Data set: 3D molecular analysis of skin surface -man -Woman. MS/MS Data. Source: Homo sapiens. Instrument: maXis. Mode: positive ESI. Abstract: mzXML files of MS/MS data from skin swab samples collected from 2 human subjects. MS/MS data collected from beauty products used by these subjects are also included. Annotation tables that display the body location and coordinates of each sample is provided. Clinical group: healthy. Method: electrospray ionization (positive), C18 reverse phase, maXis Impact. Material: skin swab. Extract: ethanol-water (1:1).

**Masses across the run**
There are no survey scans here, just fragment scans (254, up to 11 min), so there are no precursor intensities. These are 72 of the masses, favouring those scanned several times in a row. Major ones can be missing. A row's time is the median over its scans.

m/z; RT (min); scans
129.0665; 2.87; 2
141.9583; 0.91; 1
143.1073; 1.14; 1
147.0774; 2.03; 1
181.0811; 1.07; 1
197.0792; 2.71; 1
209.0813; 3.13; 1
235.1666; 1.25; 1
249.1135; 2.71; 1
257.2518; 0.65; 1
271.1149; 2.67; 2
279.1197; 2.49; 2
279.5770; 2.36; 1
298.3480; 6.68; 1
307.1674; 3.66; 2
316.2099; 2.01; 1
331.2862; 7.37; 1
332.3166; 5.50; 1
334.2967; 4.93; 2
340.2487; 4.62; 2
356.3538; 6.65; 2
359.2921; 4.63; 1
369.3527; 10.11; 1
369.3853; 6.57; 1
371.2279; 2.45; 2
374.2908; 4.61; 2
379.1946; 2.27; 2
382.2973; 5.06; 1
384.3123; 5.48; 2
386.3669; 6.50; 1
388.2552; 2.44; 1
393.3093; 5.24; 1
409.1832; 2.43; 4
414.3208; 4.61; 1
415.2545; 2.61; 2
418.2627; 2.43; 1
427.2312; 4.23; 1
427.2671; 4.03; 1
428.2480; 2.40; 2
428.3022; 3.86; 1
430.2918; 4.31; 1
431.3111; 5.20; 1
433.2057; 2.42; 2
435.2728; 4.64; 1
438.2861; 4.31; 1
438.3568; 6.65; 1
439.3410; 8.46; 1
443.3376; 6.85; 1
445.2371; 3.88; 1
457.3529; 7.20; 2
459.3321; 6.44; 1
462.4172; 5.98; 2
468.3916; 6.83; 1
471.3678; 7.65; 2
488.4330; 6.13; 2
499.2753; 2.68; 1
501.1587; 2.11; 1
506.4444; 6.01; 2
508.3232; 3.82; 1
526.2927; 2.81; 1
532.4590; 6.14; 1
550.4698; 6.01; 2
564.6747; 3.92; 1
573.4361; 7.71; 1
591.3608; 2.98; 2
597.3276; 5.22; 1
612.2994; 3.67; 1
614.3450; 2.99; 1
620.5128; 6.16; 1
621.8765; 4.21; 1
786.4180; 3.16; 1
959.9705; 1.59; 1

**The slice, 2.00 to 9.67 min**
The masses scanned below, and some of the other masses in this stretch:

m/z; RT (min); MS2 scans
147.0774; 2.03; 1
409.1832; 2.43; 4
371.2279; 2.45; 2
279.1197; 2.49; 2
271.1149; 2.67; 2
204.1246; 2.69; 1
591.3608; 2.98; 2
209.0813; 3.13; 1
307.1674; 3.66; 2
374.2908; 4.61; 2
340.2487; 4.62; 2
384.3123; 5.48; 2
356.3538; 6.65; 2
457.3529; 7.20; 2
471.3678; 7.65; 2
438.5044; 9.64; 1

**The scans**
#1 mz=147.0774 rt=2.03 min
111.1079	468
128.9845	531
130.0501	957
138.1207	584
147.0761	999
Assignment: Tentative composition C5H11N2O3+.

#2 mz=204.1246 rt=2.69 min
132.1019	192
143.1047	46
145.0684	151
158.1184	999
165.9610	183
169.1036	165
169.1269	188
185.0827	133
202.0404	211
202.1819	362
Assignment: Tentative composition C9H18NO4+. This scan alone may not settle the call. Much of the strong signal is not assigned to this ion.

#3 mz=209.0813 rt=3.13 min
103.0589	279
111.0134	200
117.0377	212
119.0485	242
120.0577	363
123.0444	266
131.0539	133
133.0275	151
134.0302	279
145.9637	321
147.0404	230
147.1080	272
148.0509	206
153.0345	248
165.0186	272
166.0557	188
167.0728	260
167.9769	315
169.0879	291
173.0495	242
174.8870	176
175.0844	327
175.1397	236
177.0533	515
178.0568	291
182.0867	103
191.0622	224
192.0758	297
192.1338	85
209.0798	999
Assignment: Tentative composition C11H13O4+. Much of the strong signal is not assigned to this ion.

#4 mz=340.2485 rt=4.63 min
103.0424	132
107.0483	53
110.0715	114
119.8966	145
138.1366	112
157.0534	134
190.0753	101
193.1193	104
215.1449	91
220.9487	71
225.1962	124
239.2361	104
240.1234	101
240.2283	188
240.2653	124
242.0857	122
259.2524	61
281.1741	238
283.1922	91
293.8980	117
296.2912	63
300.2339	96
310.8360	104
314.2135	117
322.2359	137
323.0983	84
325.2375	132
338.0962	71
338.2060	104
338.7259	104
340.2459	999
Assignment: Tentative composition C19H34NO4+.

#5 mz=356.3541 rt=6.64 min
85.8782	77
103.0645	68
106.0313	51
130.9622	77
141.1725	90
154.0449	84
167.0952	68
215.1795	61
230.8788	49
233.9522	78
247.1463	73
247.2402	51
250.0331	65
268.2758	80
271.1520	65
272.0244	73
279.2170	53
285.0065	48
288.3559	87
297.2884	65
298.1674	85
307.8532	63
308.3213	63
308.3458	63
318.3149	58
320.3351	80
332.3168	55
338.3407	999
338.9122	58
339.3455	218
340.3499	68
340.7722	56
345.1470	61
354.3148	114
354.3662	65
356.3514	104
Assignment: Tentative composition C22H46NO2+.
Annotated peaks: 356.3514: C22H46NO2+ precursor | 338.3407: C22H44NO+ (loss of H2O)

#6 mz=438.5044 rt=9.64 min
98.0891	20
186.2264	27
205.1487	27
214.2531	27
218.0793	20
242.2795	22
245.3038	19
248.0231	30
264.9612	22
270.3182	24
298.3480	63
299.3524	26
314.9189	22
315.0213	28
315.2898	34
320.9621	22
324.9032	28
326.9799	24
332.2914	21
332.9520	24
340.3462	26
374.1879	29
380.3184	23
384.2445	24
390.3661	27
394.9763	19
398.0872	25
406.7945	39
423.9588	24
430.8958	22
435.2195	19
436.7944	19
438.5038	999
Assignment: Tentative composition C30H64N+.

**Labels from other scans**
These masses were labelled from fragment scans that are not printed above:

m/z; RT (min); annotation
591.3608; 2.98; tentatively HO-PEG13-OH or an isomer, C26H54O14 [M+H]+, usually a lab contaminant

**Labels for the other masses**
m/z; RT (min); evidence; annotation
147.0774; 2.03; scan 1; tentatively C5H11N2O3+
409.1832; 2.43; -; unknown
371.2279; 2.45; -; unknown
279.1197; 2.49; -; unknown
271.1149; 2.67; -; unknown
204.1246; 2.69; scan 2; tentatively C9H18NO4+ (the spectrum may be mixed)
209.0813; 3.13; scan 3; tentatively C11H13O4+ (the spectrum may be mixed)
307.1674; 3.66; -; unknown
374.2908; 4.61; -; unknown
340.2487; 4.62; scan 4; tentatively C19H34NO4+
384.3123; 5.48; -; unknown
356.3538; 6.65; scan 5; tentatively C22H46NO2+
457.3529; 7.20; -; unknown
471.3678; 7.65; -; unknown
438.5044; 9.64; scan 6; tentatively C30H64N+